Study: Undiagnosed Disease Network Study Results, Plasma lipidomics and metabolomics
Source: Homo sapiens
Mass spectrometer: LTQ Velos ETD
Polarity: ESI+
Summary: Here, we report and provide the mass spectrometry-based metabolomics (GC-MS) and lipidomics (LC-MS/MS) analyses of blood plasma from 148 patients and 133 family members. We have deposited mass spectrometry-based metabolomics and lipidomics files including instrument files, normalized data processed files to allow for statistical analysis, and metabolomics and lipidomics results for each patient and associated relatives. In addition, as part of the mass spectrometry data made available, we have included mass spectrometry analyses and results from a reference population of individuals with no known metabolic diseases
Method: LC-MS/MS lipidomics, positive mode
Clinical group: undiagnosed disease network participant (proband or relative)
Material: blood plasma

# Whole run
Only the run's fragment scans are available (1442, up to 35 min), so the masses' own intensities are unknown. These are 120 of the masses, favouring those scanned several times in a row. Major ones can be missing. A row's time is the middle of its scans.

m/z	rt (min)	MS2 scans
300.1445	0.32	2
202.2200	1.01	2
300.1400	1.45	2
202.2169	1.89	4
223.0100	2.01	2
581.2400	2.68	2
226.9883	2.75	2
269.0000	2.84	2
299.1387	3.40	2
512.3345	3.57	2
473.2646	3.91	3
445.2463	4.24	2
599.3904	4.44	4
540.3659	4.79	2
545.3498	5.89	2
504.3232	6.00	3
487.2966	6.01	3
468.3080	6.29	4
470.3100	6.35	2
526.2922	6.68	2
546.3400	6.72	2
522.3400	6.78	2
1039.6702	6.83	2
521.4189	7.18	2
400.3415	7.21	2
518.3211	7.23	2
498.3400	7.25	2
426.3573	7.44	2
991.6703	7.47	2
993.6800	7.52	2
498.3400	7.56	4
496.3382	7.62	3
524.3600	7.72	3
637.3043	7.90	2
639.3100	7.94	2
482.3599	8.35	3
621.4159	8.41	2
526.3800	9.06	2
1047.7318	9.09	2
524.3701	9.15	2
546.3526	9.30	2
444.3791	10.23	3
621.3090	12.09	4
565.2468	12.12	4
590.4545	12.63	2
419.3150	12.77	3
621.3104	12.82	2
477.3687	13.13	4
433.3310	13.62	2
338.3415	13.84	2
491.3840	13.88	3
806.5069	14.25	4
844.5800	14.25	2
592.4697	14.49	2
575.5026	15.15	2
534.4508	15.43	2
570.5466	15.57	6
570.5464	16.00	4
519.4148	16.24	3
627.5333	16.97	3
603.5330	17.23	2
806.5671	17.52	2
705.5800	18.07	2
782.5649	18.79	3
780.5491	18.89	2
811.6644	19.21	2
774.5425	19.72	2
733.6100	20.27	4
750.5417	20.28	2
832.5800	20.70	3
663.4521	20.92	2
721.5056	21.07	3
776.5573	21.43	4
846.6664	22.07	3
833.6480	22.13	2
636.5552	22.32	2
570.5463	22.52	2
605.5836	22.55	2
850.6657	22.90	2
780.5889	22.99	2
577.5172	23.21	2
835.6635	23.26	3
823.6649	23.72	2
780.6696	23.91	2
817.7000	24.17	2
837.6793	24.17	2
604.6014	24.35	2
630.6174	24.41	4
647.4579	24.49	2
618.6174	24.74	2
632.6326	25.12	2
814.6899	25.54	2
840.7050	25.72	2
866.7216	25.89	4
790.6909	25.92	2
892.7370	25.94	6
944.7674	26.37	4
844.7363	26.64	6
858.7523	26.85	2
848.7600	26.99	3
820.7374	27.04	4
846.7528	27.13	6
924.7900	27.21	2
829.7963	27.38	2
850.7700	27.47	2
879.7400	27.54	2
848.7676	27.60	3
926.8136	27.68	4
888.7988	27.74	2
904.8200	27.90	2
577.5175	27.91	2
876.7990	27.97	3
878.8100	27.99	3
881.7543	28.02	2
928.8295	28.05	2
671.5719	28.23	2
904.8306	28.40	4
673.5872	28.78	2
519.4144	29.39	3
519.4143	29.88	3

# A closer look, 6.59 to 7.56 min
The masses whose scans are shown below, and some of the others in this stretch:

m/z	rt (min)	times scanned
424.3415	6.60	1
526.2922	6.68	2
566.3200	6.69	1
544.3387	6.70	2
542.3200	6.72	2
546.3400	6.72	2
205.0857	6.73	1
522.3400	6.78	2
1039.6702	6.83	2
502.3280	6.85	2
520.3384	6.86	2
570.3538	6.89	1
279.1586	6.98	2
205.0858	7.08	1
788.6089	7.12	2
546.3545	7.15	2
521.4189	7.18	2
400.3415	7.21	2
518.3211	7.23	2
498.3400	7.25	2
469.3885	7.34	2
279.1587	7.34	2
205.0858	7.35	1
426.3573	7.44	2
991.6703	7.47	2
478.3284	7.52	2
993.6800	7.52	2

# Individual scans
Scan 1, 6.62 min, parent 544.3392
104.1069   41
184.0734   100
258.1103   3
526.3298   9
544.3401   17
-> lysophosphatidylcholine; LPC 20:4; C28H50NO7P; [M+H]+.
Fragment ions:
  m/z 544.3401 C28H51NO7P+ precursor
  m/z 526.3298 C28H49NO6P+
  m/z 184.0734 C5H15NO4P+
  m/z 104.1069 C5H14NO+

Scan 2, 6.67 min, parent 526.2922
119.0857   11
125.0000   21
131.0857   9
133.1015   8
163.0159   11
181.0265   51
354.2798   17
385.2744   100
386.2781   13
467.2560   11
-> Ion formula C27H45NO7P+; adduct and structure open. (p = 1.00). Likely class: Glycerophospholipids.
Fragment ions:
  m/z 467.2560 C25H40O6P+
  m/z 385.2744 C25H37O3+
  m/z 354.2798 C24H36NO+
  m/z 181.0265 C5H10O5P+
  m/z 163.0159 C5H8O4P+
  m/z 133.1015 C10H13+
  m/z 131.0857 C10H11+
  m/z 125.0000 C2H6O4P+
  m/z 119.0857 C9H11+

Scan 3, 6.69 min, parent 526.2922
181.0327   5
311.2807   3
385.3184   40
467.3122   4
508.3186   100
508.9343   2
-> Best ion formula, uncertain: C30H36N7O2+. A better scan would help confirm this. Much of the strong signal is not assigned to this ion.

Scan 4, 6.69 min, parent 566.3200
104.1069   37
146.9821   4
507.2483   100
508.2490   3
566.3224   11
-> Appears at about the same time as scan 1, and together they fit one molecule, C28H50NO7P, as [M+H]+ there and [M+Na]+ here. Probably LPC 20:4, C28H50NO7P, as [M+Na]+. (p = 0.89).
Fragment ions:
  m/z 566.3224 C28H50NNaO7P+ precursor
  m/z 507.2483 C25H41NaO7P+
  m/z 146.9821 C2H5NaO4P+
  m/z 104.1069 C5H14NO+

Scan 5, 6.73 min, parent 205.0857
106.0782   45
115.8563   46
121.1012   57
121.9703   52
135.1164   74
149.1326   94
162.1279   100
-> Best ion formula, uncertain: C12H13O3+. A better scan would help confirm this.

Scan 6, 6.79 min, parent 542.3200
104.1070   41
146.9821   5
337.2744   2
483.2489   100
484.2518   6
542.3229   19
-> Likely formula C26H50NO7P ([M+Na]+, ion C26H50NNaO7P+). (p = 0.98). Likely class: Glycerophospholipids.
Fragment ions:
  m/z 542.3229 C26H50NNaO7P+ precursor
  m/z 483.2489 C23H41NaO7P+
  m/z 146.9821 C2H5NaO4P+
  m/z 104.1070 C5H14NO+

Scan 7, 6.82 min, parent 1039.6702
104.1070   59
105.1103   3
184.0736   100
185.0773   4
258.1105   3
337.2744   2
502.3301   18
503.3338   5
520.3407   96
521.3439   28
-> Best ion formula, uncertain: C52H101N2O14P2+. (p = 0.84).
Fragment ions:
  m/z 184.0736 C5H15NO4P+
  m/z 104.1070 C5H14NO+

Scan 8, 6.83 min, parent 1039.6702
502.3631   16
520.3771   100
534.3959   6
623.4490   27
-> Best ion formula, uncertain: C52H101N2O14P2+. A better scan would help confirm this. Much of the strong signal is not assigned to this ion.

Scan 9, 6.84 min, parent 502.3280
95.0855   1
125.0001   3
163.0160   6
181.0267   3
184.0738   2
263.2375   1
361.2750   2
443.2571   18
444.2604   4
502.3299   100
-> Best ion formula, uncertain: C26H49NO6P+. (p = 0.88).
Fragment ions:
  m/z 502.3299 C26H49NO6P+ precursor
  m/z 443.2571 C23H40O6P+
  m/z 361.2750 C23H37O3+
  m/z 184.0738 C5H15NO4P+
  m/z 181.0267 C5H10O5P+
  m/z 163.0160 C5H8O4P+
  m/z 125.0001 C2H6O4P+
  m/z 95.0855 C7H11+

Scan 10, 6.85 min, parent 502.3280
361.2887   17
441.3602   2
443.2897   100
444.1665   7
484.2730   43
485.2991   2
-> Best ion formula, uncertain: C26H49NO6P+. A better scan would help confirm this.

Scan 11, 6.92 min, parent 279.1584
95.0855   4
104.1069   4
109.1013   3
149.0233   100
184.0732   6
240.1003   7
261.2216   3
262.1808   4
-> [M+H]+ of C16H22O4; a weak lead is Dibutyl phthalate, CCCCOC(=O)c1ccccc1C(=O)OCCCC or something close to it. (p = 0.51).
Fragment ions:
  m/z 149.0233 C8H5O3+
  m/z 95.0855 C7H11+

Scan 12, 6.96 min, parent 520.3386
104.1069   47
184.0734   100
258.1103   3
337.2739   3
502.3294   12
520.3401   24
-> Level 3: LPC 18:2 | C26H50NO7P | [M+H]+.
Fragment ions:
  m/z 520.3401 C26H51NO7P+ precursor
  m/z 502.3294 C26H49NO6P+
  m/z 184.0734 C5H15NO4P+
  m/z 104.1069 C5H14NO+

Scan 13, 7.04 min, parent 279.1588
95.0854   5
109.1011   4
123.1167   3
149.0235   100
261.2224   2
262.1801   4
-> [M+H]+, C16H22O4, CCCCOC(=O)c1ccccc1C(=O)OCCCC, Dibutyl phthalate [level 2] No standard was run, so an isomer is possible.
Fragment ions:
  m/z 149.0235 C8H5O3+
  m/z 123.1167 C9H15+
  m/z 109.1011 C8H13+
  m/z 95.0854 C7H11+

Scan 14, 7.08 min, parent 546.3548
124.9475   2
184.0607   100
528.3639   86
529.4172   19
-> Best ion formula, uncertain: C28H53NO7P+. A better scan would help confirm this. Much of the strong signal is not assigned to this ion.

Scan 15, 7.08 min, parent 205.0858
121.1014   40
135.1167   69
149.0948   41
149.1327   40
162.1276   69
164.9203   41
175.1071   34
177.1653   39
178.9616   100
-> Best ion formula, uncertain: C12H13O3+. A better scan would help confirm this.

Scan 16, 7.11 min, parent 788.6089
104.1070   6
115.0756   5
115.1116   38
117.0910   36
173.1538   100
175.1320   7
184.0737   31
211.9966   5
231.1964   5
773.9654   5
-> Low-mass fragments fit 115.0756 C6H11O2+, 104.1070 C5H14NO+. Formula: undetermined. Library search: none.

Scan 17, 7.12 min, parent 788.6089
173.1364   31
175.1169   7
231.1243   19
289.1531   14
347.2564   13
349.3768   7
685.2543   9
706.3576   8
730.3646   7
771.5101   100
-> Best ion formula, uncertain: C40H86NO13+. A better scan would help confirm this. Much of the strong signal is not assigned to this ion.

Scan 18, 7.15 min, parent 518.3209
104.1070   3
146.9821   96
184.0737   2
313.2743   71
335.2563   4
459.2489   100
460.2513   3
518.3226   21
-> Tentatively the lipid LPC 16:0 (C24H50NO7P, [M+Na]+). (p = 0.64).
Fragment ions:
  m/z 518.3226 C24H50NNaO7P+ precursor
  m/z 459.2489 C21H41NaO7P+
  m/z 313.2743 C19H37O3+
  m/z 146.9821 C2H5NaO4P+

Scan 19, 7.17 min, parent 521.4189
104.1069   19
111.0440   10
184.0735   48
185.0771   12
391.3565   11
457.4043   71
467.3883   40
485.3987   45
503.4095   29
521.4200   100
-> Neutral losses: H2O to 503.4095, 2 H2O to 485.3987, 3 H2O to 467.3883, CH2O2 + H2O to 457.4043. Low-mass fragments fit 104.1069 C5H14NO+. Often a marker: 104.1069 (choline); isomers are possible. Formula: undetermined. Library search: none.

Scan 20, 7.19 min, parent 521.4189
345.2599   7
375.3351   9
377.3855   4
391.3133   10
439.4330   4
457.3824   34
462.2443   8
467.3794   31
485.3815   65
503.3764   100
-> Best ion formula, uncertain: C32H57O5+. A better scan would help confirm this. Much of the strong signal is not assigned to this ion.

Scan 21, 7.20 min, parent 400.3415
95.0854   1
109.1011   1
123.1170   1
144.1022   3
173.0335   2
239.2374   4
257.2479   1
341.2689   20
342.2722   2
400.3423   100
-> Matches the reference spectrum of CAR 16:0: C23H46NO4, ion [M]+.
Fragment ions:
  m/z 400.3423 C23H46NO4+ precursor
  m/z 341.2689 C20H37O4+
  m/z 257.2479 C16H33O2+
  m/z 239.2374 C16H31O+
  m/z 144.1022 C7H14NO2+

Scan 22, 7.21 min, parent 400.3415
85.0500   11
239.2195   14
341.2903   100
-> Ion formula C23H46NO4+; adduct and structure open.

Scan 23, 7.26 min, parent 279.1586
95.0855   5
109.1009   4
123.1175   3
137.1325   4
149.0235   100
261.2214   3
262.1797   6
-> [M+H]+ of C16H22O4; a weak lead is Dibutyl phthalate, CCCCOC(=O)c1ccccc1C(=O)OCCCC or something close to it. (p = 0.51).
Fragment ions:
  m/z 149.0235 C8H5O3+
  m/z 109.1009 C8H13+
  m/z 95.0855 C7H11+

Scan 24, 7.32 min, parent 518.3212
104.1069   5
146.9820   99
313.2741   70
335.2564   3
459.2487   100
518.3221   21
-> Tentatively the lipid LPC 16:0 (C24H50NO7P, [M+Na]+). (p = 0.64).
Fragment ions:
  m/z 518.3221 C24H50NNaO7P+ precursor
  m/z 459.2487 C21H41NaO7P+
  m/z 313.2741 C19H37O3+
  m/z 146.9820 C2H5NaO4P+
  m/z 104.1069 C5H14NO+

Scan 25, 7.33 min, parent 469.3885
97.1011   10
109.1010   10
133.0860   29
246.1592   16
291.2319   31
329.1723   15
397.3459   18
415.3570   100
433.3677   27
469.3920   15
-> Best ion formula, uncertain: C28H53O5+. (p = 0.71).
Fragment ions:
  m/z 469.3920 C28H53O5+ precursor
  m/z 433.3677 C28H49O3+
  m/z 415.3570 C28H47O2+
  m/z 397.3459 C28H45O+
  m/z 109.1010 C8H13+
  m/z 97.1011 C7H13+

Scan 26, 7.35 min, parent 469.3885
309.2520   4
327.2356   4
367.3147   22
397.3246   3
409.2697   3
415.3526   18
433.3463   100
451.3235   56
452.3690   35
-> Best ion formula, uncertain: C28H53O5+. A better scan would help confirm this. Much of the strong signal is not assigned to this ion.

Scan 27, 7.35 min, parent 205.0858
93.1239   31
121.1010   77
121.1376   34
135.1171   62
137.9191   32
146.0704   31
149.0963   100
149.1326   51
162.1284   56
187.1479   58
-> Best ion formula, uncertain: C12H13O3+.

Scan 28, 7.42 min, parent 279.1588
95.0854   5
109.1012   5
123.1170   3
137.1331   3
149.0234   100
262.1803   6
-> [M+H]+ of C16H22O4; a weak lead is Dibutyl phthalate, CCCCOC(=O)c1ccccc1C(=O)OCCCC or something close to it. (p = 0.51).
Fragment ions:
  m/z 149.0234 C8H5O3+
  m/z 109.1012 C8H13+
  m/z 95.0854 C7H11+

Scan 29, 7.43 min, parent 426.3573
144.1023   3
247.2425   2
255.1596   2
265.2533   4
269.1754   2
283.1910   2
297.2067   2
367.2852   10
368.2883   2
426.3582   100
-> Ion formula C25H48NO4+; adduct and structure open. (p = 1.00).
Fragment ions:
  m/z 426.3582 C25H48NO4+ precursor
  m/z 367.2852 C22H39O4+
  m/z 297.2067 C17H29O4+
  m/z 283.1910 C16H27O4+
  m/z 269.1754 C15H25O4+
  m/z 265.2533 C18H33O+
  m/z 255.1596 C14H23O4+
  m/z 247.2425 C18H31+
  m/z 144.1023 C7H14NO2+

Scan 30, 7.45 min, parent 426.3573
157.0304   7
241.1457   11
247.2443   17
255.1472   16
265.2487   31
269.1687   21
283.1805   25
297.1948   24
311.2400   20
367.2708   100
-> Best ion formula, uncertain: C25H48NO4+. A better scan would help confirm this.

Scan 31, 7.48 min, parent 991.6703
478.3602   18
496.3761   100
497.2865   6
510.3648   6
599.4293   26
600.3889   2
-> Ion formula C48H101N2O14P2+; adduct and structure open. A better scan would help confirm this. (p = 0.95).
Fragment ions:
  m/z 496.3761 C25H55NO6P+

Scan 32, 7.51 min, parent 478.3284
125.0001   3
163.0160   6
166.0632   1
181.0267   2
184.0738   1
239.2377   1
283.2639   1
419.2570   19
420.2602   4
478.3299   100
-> Ion formula C24H49NO6P+; adduct and structure open. (p = 0.99).
Fragment ions:
  m/z 478.3299 C24H49NO6P+ precursor
  m/z 419.2570 C21H40O6P+
  m/z 184.0738 C5H15NO4P+
  m/z 181.0267 C5H10O5P+
  m/z 163.0160 C5H8O4P+
  m/z 125.0001 C2H6O4P+

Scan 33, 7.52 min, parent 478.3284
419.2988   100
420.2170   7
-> Ion formula C24H49NO6P+; adduct and structure open. A better scan would help confirm this.

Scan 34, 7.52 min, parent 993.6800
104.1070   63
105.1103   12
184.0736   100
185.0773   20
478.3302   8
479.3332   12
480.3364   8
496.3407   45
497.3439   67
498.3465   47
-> Best ion formula, uncertain: C48H101N2O14P2+. The selected precursor is its M+2 isotope peak. (p = 0.55)

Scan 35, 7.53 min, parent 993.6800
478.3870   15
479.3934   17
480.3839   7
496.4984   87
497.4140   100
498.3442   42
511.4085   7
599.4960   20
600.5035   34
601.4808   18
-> Best ion formula, uncertain: C48H101N2O14P2+. The selected precursor is its M+2 isotope peak. (p = 0.55)

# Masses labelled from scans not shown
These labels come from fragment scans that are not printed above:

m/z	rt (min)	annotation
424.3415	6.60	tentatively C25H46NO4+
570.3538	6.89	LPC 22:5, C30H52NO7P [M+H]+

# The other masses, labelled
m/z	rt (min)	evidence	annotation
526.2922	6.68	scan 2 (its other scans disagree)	C27H45NO7P+
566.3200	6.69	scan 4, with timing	probably [M+Na]+ of the molecule that gives 544.3387 (LPC 20:4)
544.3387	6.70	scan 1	LPC 20:4, C28H50NO7P [M+H]+
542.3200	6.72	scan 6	probably C26H50NO7P [M+Na]+
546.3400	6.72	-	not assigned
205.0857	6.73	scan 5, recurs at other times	tentatively C12H13O3+ (perhaps background, or a peak's tail)
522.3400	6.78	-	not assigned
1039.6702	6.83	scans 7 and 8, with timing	probably [2M+H]+ of the molecule that gives 520.3384 (LPC 18:2)
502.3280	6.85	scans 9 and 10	tentatively C26H49NO6P+
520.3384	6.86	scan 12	LPC 18:2, C26H50NO7P [M+H]+
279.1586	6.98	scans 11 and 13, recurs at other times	putatively Dibutyl phthalate or an isomer, C16H22O4 [M+H]+, usually a lab contaminant (perhaps background, or a peak's tail)
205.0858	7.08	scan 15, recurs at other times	tentatively C12H13O3+ (perhaps background, or a peak's tail)
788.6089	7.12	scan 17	tentatively C40H86NO13+ (the spectrum may be mixed)
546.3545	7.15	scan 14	tentatively C28H53NO7P+ (the spectrum may be mixed)
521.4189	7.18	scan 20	tentatively C32H57O5+ (the spectrum may be mixed)
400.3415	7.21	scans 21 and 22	putatively CAR 16:0, C23H46NO4 [M]+
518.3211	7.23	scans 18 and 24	tentatively LPC 16:0, C24H50NO7P [M+Na]+
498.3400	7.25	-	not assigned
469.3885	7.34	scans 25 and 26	tentatively C28H53O5+
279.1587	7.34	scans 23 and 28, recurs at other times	tentatively Dibutyl phthalate or an isomer, C16H22O4 [M+H]+, usually a lab contaminant (perhaps background, or a peak's tail)
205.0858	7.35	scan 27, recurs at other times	tentatively C12H13O3+ (perhaps background, or a peak's tail)
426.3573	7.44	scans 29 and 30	C25H48NO4+
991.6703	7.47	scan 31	probably C48H101N2O14P2+
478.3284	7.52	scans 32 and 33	C24H49NO6P+
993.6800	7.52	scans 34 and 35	perhaps an isotope peak of C48H101N2O14P2+

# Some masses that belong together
- At 6.70 min, 2 masses probably come from one molecule, LPC 20:4 (C28H50NO7P): 544.3387 [M+H]+ and 566.3200 [M+Na]+.
- At 6.86 min, 2 masses probably come from one molecule, LPC 18:2 (C26H50NO7P): 520.3384 [M+H]+ and 1039.6702 [2M+H]+.